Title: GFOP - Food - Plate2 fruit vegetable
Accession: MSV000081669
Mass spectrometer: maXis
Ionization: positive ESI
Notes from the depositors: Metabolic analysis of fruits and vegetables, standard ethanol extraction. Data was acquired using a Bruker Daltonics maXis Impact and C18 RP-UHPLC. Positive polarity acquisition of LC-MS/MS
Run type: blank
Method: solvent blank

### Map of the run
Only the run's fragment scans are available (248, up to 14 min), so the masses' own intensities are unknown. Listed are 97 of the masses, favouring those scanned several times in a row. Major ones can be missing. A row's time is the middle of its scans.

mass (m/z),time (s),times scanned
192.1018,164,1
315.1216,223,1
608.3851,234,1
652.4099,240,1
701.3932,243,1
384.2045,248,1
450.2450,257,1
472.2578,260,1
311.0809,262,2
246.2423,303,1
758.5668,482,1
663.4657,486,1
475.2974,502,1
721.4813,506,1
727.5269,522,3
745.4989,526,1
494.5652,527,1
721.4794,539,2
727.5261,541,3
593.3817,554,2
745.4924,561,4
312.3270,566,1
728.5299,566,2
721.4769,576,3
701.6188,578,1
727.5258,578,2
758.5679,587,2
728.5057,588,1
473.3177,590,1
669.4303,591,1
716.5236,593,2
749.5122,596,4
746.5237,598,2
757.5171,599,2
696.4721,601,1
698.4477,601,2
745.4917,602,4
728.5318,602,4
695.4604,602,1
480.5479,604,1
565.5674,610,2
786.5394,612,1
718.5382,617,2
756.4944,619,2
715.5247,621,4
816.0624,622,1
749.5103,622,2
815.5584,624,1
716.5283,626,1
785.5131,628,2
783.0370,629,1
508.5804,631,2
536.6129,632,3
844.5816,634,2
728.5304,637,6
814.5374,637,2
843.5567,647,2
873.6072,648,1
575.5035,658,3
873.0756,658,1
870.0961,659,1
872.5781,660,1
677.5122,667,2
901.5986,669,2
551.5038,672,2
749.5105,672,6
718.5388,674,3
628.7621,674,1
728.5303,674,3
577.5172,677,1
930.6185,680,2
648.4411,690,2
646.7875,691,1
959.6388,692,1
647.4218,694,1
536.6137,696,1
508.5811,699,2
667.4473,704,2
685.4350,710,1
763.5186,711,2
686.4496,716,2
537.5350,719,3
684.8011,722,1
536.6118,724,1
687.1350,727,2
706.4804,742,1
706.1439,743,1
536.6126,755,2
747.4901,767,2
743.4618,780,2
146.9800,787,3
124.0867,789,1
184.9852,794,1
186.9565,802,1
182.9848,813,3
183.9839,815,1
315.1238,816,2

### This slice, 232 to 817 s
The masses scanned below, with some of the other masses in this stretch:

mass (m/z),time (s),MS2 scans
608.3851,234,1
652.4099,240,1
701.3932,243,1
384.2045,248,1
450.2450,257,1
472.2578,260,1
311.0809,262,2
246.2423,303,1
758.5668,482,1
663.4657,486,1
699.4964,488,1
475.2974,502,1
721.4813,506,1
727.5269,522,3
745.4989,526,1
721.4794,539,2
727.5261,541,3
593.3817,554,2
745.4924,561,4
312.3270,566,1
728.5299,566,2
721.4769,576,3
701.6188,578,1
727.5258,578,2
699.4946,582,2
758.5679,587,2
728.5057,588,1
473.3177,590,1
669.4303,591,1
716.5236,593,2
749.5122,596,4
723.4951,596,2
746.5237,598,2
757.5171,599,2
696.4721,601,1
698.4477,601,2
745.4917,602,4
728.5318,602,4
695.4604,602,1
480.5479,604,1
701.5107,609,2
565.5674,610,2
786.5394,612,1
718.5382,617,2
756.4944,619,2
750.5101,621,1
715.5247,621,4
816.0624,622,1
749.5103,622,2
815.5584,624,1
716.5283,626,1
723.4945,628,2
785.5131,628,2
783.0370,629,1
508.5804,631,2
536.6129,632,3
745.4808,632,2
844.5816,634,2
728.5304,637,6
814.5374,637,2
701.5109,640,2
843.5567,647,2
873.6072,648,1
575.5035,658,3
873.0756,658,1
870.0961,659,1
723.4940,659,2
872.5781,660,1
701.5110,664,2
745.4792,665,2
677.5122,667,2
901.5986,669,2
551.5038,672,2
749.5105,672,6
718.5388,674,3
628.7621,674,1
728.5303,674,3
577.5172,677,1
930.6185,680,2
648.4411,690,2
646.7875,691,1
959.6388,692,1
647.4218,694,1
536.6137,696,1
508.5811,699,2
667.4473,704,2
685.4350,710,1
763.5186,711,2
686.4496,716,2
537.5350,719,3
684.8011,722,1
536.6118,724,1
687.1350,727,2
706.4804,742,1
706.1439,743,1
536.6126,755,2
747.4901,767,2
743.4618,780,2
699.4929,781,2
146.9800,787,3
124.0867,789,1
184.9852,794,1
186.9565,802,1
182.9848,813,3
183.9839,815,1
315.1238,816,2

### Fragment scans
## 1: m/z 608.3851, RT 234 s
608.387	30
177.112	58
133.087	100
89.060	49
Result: Tentatively HO-PEG13-OH, OCCOCCOCCOCCOCCOCCOCCOCCOCCOCCOCCOCCOCCO (C26H54O14, [M+NH4]+). Confidence 0.56. Class: Organooxygen compounds.
Chance of each structure for C26H54O14 [M+NH4]+:
56% HO-PEG13-OH, OCCOCCOCCOCCOCCOCCOCCOCCOCCOCCOCCOCCOCCO
44% something else

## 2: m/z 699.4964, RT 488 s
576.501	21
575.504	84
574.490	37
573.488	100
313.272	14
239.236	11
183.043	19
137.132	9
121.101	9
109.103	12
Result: CCC=CCC=CCC=CCCCCCCCC(=O)OC(COC(=O)CCCCCCCCCCCCCCC)COP(=O)(O)OCC or a close isomer (C39H71O8P, [M+H]+). Confidence 0.92. Class: Glycerophospholipids.
Chance of each structure for C39H71O8P [M+H]+:
32% CCC=CCC=CCC=CCCCCCCCC(=O)OC(COC(=O)CCCCCCCCCCCCCCC)COP(=O)(O)OCC
68% something else

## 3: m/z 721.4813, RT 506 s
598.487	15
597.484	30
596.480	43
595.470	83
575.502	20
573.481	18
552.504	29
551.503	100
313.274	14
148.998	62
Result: Likely CCC=CCC=CCC=CCCCCCCCC(=O)OC(COC(=O)CCCCCCCCCCCCCCC)COP(=O)(O)OCC or a close isomer (C39H71O8P, [M+Na]+). Confidence 0.87. Class: Glycerophospholipids.
Chance of each structure for C39H71O8P [M+Na]+:
26% CCC=CCC=CCC=CCCCCCCCC(=O)OC(COC(=O)CCCCCCCCCCCCCCC)COP(=O)(O)OCC
4% CCCC=CCC=CCCCCCCCC(=O)OC(COC(=O)CCCCCCCC=CCCCCCCCC)COP(=O)(O)OCC
3% CCC=CCC=CCC=CCCCCCCCCCC(=O)OC(COC(=O)CCCCCCCCCCCCC)COP(=O)(O)OCC
67% something else

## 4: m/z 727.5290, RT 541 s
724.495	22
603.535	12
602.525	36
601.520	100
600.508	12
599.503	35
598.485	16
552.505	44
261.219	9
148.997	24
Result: Likely formula C41H75O8P ([M+H]+, ion C41H76O8P+). Confidence 0.73.

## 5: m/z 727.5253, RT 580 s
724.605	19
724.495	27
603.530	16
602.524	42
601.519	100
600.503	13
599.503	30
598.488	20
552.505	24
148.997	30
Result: Likely formula C41H75O8P ([M+H]+, ion C41H76O8P+). Confidence 0.72.

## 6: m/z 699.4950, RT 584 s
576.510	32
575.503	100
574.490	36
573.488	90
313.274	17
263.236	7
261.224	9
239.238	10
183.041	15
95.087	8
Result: Tentatively CCC=CCC=CCC=CCCCCCCCC(=O)OC(COC(=O)CCCCCCCCCCCCCCC)COP(=O)(O)OCC or a related isomer (C39H71O8P, [M+H]+). Confidence 0.53. Class: Glycerophospholipids.

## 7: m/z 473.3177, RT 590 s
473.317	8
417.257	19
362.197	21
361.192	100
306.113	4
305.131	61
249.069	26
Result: Likely formula C29H45O3P ([M+H]+, ion C29H46O3P+). Confidence 0.94. Class: Benzene and substituted derivatives.
Chance of each structure for C29H45O3P [M+H]+:
25% CC(C)(C)c1ccc(OP(C)(=O)Oc2ccc(C(C)(C)C)cc2C(C)(C)C)c(C(C)(C)C)c1
14% bis(2,4-ditert-butylphenyl) methyl phosphite, COP(Oc1ccc(C(C)(C)C)cc1C(C)(C)C)Oc1ccc(C(C)(C)C)cc1C(C)(C)C
11% Cc1cc(C(C)(C)C)c(OP(O)Oc2ccc(C(C)(C)C)cc2C(C)(C)C)c(C(C)(C)C)c1
50% something else

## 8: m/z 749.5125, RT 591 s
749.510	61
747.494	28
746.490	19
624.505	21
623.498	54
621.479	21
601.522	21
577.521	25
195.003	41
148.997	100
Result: Likely formula C41H75O8P ([M+Na]+, ion C41H75NaO8P+). Confidence 0.79.

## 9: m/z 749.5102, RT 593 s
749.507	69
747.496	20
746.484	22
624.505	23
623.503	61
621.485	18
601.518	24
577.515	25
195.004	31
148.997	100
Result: Likely formula C41H75O8P ([M+Na]+, ion C41H75NaO8P+). Confidence 0.79.

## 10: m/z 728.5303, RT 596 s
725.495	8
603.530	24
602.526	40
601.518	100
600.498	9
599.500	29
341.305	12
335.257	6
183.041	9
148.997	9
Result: Tentative formulas, best first: C38H75NNaO10+ 0.09.

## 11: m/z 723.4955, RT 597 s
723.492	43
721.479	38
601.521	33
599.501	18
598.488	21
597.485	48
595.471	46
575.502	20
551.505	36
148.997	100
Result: Likely formula C41H71O8P ([M+H]+, ion C41H72O8P+). A better scan would help confirm this. Confidence 0.91.
Chance of each structure for C41H71O8P [M+H]+:
42% CCC=CCC=CCC=CCCCCCCCC(=O)OC(COC(=O)CCCCCCCC=CCC=CCCCCC)COP(=O)(O)OCC
58% something else

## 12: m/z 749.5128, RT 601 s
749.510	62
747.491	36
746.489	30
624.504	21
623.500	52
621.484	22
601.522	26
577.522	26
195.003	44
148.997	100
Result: Likely formula C41H75O8P ([M+Na]+, ion C41H75NaO8P+). Confidence 0.78.

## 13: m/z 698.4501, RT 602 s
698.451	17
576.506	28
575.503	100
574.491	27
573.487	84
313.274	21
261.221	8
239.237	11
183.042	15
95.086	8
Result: Low-mass fragments fit 95.086 C7H11+.

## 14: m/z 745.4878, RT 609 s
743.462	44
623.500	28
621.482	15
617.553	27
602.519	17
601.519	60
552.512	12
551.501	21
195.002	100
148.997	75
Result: Unassigned.

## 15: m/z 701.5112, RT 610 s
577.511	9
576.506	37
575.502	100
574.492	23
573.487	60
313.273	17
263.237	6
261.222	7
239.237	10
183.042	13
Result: Tentatively 1-palmitoyl-2-linoleoyl-glycero-3-phosphoethanol, CCCCCC=CCC=CCCCCCCCC(=O)OC(COC(=O)CCCCCCCCCCCCCCC)COP(=O)(O)OCC or a related isomer (C39H73O8P, [M+H]+). Confidence 0.55. Class: Glycerophospholipids.

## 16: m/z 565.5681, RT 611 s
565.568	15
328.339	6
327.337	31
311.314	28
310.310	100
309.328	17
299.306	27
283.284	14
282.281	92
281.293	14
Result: Tentatively N-[2-(hexadecanoylamino)ethyl]octadecanamide, CCCCCCCCCCCCCCCCCC(=O)NCCNC(=O)CCCCCCCCCCCCCCC or a related isomer (C36H72N2O2, [M+H]+). Confidence 0.52. Class: Fatty Acyls.
Chance of each structure for C36H72N2O2 [M+H]+:
43% N-[2-(hexadecanoylamino)ethyl]octadecanamide, CCCCCCCCCCCCCCCCCC(=O)NCCNC(=O)CCCCCCCCCCCCCCC
57% something else

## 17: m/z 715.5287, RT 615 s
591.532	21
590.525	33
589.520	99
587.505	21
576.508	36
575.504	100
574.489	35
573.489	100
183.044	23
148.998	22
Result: Likely formula C40H75O8P ([M+H]+, ion C40H76O8P+). Confidence 0.89. Class: Glycerophospholipids.

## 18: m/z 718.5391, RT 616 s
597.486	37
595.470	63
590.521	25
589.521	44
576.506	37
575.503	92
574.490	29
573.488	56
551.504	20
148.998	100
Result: The ion is C39H77NO8P+. Another ion of the same compound would help confirm this. Confidence 0.90.

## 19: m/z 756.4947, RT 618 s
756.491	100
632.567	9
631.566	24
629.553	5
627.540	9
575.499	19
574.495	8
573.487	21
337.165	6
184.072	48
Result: No annotation.

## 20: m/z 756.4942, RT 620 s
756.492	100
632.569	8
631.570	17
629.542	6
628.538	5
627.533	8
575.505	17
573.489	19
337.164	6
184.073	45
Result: No confident match or formula.

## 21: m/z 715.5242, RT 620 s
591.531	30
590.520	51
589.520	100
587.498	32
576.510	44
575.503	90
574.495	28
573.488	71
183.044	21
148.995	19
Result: Likely formula C40H75O8P ([M+H]+, ion C40H76O8P+). Confidence 0.89. Class: Glycerophospholipids.

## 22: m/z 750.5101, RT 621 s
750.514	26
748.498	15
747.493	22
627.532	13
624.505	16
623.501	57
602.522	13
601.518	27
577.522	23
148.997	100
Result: Best ion formula, uncertain: C41H75NaO8P+. What was isolated is the M+1 isotope of that ion. Confidence 0.65.

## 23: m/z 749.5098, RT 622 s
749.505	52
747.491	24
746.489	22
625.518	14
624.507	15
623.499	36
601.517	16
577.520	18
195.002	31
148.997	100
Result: Likely formula C41H75O8P ([M+Na]+, ion C41H75NaO8P+). Confidence 0.79.

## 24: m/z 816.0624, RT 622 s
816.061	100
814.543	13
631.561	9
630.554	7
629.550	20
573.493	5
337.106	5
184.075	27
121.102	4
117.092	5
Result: Low-mass fragments fit 121.102 C9H13+, 117.092 C6H13O2+.

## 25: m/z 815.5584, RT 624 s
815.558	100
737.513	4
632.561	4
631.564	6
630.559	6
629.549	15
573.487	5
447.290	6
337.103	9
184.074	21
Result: Mass differences fit C6H6 to 737.513.

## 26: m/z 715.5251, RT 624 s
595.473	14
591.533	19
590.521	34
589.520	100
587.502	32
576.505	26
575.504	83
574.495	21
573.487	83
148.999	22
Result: Likely formula C40H75O8P ([M+H]+, ion C40H76O8P+). Confidence 0.90. Class: Glycerophospholipids.

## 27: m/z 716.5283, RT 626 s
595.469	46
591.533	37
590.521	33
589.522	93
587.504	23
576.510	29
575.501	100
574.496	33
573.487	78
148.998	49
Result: Best ion formula, uncertain: C40H76O8P+. What was isolated is the M+1 isotope of that ion. Confidence 0.73.

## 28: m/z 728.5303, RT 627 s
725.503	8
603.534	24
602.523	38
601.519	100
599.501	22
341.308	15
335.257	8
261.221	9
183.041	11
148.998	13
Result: Unknown.

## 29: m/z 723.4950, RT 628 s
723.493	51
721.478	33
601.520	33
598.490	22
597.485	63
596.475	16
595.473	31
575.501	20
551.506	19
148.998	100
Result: Tentatively 1-palmitoyl-2-linoleoyl-glycero-3-phosphoethanol, CCCCCC=CCC=CCCCCCCCC(=O)OC(COC(=O)CCCCCCCCCCCCCCC)COP(=O)(O)OCC or a related isomer (C39H73O8P, [M+Na]+). Confidence 0.58.

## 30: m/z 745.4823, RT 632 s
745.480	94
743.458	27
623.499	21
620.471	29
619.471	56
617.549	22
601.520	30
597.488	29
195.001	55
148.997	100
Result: Best ion formula, uncertain: C41H71NaO8P+. Confidence 0.52.

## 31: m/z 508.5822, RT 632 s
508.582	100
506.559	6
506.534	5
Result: The ion is C35H74N+. A better scan would help confirm this.

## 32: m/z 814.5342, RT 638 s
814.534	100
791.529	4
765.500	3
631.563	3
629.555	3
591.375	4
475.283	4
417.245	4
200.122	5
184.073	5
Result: Formula only (level 4): ion C47H77NO8P+; adduct uncertain.

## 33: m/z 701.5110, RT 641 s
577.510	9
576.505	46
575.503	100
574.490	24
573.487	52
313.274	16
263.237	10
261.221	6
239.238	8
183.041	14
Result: Tentatively 1-palmitoyl-2-linoleoyl-glycero-3-phosphoethanol, CCCCCC=CCC=CCCCCCCCC(=O)OC(COC(=O)CCCCCCCCCCCCCCC)COP(=O)(O)OCC or a related isomer (C39H73O8P, [M+H]+). Confidence 0.55. Class: Glycerophospholipids.

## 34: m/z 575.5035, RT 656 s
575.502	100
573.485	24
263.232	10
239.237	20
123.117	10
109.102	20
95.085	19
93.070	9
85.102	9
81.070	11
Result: Best ion formula, uncertain: C37H67O4+. Confidence 0.56.

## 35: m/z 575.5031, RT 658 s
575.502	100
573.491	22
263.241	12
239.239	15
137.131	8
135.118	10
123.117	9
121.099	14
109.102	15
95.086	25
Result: Best ion formula, uncertain: C37H67O4+. The call may need more than this one scan.

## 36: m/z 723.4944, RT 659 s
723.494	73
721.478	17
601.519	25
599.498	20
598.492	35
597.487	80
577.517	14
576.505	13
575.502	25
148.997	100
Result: Tentatively CCCCCC=CCC=CCCCCCCCC(=O)OCC(COP(=O)(O)OCC)OC(=O)CCCCCCCCCCCCCCC or a related isomer (C39H73O8P, [M+Na]+). Confidence 0.52. Class: Glycerophospholipids. Another ion of the same compound would help confirm this.

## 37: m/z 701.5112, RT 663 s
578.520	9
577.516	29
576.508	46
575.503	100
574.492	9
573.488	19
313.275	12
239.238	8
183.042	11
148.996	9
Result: Tentatively 1-palmitoyl-2-linoleoyl-glycero-3-phosphoethanol, CCCCCC=CCC=CCCCCCCCC(=O)OC(COC(=O)CCCCCCCCCCCCCCC)COP(=O)(O)OCC or a related isomer (C39H73O8P, [M+H]+). Confidence 0.55. Class: Glycerophospholipids.

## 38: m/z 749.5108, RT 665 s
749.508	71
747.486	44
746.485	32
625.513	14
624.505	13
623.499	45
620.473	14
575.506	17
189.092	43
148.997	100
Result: Likely formula C41H75O8P ([M+Na]+, ion C41H75NaO8P+). Confidence 0.93. Class: Glycerophospholipids.

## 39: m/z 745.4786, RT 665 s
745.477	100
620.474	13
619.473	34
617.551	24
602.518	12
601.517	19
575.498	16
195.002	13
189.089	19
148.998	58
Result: Best ion formula, uncertain: C41H71NaO8P+. Confidence 0.52.

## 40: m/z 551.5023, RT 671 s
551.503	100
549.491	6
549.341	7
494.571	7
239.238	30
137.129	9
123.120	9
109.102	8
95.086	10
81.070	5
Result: The ion is C35H67O4+. Confidence 1.00.

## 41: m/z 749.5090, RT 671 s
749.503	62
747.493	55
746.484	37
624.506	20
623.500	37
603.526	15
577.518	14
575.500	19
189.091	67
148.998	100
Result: Tentative formulas, best first: C38H74N2O10P+ 0.12; C41H75NaO8P+ 0.09.

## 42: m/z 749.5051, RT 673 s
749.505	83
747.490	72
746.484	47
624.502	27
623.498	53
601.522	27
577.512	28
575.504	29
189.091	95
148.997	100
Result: Likely formula C41H75O8P ([M+Na]+, ion C41H75NaO8P+). Confidence 0.90. Class: Glycerophospholipids.

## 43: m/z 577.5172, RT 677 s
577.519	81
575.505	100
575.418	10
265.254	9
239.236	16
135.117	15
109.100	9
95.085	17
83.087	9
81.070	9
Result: The ion is C37H69O4+.

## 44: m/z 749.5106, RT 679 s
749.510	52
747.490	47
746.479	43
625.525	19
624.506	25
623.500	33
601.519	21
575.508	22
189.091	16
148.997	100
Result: Likely formula C41H75O8P ([M+Na]+, ion C41H75NaO8P+). Confidence 0.90. Class: Glycerophospholipids. A better scan would help confirm this.

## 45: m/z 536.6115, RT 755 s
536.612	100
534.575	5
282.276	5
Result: Best ion formula, uncertain: C37H78N+. A better scan would help confirm this.

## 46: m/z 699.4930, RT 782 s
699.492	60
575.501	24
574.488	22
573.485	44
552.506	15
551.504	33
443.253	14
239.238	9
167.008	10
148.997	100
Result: Likely formula C37H73O8P ([M+Na]+, ion C37H73NaO8P+). Confidence 0.72.

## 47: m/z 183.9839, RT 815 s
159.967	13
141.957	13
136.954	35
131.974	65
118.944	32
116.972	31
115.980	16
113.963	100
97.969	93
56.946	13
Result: Likely inorganic or metal-containing ion. Confidence 0.80.

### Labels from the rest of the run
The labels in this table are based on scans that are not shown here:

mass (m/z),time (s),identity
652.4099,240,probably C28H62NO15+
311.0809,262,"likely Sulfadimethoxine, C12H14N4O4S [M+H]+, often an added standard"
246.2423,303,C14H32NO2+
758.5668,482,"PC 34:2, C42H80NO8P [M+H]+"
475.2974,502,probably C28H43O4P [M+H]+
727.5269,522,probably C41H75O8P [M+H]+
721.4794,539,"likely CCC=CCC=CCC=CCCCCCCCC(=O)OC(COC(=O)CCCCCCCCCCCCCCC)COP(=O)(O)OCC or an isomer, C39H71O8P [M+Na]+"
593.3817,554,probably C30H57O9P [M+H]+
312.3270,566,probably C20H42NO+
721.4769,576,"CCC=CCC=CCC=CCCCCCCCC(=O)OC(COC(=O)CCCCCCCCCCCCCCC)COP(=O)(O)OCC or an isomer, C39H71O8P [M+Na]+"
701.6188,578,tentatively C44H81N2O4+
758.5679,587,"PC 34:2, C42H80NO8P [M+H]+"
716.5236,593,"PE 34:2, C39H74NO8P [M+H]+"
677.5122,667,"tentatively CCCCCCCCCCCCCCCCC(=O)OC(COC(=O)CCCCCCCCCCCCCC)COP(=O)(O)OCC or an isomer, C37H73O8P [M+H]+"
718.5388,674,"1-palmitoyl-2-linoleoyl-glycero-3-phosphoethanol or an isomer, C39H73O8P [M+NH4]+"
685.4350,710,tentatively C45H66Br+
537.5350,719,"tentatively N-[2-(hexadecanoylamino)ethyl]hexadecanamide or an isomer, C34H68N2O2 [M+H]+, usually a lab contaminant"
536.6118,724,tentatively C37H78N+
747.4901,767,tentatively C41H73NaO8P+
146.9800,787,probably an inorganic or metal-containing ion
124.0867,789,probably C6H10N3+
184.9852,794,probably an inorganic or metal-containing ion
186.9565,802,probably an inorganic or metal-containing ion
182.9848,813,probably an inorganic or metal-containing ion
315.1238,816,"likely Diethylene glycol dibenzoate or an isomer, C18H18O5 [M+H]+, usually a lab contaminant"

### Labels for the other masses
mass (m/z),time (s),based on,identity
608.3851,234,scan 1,"tentatively HO-PEG13-OH, C26H54O14 [M+NH4]+, usually a lab contaminant"
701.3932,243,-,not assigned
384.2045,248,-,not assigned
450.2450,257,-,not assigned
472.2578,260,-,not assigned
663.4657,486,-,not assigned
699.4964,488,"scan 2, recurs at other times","CCC=CCC=CCC=CCCCCCCCC(=O)OC(COC(=O)CCCCCCCCCCCCCCC)COP(=O)(O)OCC or an isomer, C39H71O8P [M+H]+ (perhaps background, or a peak's tail)"
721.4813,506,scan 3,"likely CCC=CCC=CCC=CCCCCCCCC(=O)OC(COC(=O)CCCCCCCCCCCCCCC)COP(=O)(O)OCC or an isomer, C39H71O8P [M+Na]+"
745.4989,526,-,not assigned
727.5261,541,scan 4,probably C41H75O8P [M+H]+
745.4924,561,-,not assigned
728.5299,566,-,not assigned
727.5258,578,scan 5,probably C41H75O8P [M+H]+
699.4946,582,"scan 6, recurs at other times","tentatively CCC=CCC=CCC=CCCCCCCCC(=O)OC(COC(=O)CCCCCCCCCCCCCCC)COP(=O)(O)OCC or an isomer, C39H71O8P [M+H]+ (perhaps background, or a peak's tail)"
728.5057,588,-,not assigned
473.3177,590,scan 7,probably C29H45O3P [M+H]+
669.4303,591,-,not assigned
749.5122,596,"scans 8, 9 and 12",probably C41H75O8P [M+Na]+
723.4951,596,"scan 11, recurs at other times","probably C41H71O8P [M+H]+ (perhaps background, or a peak's tail)"
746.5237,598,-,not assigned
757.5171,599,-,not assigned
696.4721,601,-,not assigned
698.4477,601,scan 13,not assigned
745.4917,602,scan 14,not assigned
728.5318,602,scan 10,not assigned
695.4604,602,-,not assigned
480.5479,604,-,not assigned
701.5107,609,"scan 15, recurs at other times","tentatively 1-palmitoyl-2-linoleoyl-glycero-3-phosphoethanol or an isomer, C39H73O8P [M+H]+ (perhaps background, or a peak's tail)"
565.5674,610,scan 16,"tentatively N-[2-(hexadecanoylamino)ethyl]octadecanamide or an isomer, C36H72N2O2 [M+H]+, usually a lab contaminant"
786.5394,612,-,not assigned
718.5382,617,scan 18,probably C39H77NO8P+
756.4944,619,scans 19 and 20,not assigned
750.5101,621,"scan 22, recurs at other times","perhaps an isotope peak of C41H75NaO8P+ (perhaps background, or a peak's tail)"
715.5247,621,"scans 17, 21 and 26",probably C40H75O8P [M+H]+
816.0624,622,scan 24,not assigned
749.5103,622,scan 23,probably C41H75O8P [M+Na]+
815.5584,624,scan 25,not assigned
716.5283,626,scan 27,perhaps an isotope peak of C40H76O8P+
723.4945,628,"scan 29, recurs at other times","tentatively 1-palmitoyl-2-linoleoyl-glycero-3-phosphoethanol or an isomer, C39H73O8P [M+Na]+ (perhaps background, or a peak's tail)"
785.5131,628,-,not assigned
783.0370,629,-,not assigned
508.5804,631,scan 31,probably C35H74N+
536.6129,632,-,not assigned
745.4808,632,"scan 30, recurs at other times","tentatively C41H71NaO8P+ (perhaps background, or a peak's tail)"
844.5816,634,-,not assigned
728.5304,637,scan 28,not assigned
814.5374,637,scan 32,C47H77NO8P+
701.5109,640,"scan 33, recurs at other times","tentatively 1-palmitoyl-2-linoleoyl-glycero-3-phosphoethanol or an isomer, C39H73O8P [M+H]+ (perhaps background, or a peak's tail)"
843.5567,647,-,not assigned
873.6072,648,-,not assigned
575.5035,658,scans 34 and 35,tentatively C37H67O4+
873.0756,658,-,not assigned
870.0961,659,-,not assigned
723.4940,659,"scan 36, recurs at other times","tentatively CCCCCC=CCC=CCCCCCCCC(=O)OCC(COP(=O)(O)OCC)OC(=O)CCCCCCCCCCCCCCC or an isomer, C39H73O8P [M+Na]+ (perhaps background, or a peak's tail)"
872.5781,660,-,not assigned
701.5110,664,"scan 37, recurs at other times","tentatively 1-palmitoyl-2-linoleoyl-glycero-3-phosphoethanol or an isomer, C39H73O8P [M+H]+ (perhaps background, or a peak's tail)"
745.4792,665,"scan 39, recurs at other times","tentatively C41H71NaO8P+ (perhaps background, or a peak's tail)"
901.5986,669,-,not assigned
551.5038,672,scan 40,C35H67O4+
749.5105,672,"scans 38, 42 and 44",probably C41H75O8P [M+Na]+
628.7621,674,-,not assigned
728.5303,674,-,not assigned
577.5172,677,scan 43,probably C37H69O4+
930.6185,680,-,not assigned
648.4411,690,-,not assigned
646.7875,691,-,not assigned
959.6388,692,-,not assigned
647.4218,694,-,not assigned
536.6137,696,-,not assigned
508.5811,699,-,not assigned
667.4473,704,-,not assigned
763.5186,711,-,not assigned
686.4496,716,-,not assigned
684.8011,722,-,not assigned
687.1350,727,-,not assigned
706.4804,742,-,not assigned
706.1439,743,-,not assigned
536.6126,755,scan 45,tentatively C37H78N+
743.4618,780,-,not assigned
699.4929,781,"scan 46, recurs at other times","probably C37H73O8P [M+Na]+ (perhaps background, or a peak's tail)"
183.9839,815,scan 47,probably an inorganic or metal-containing ion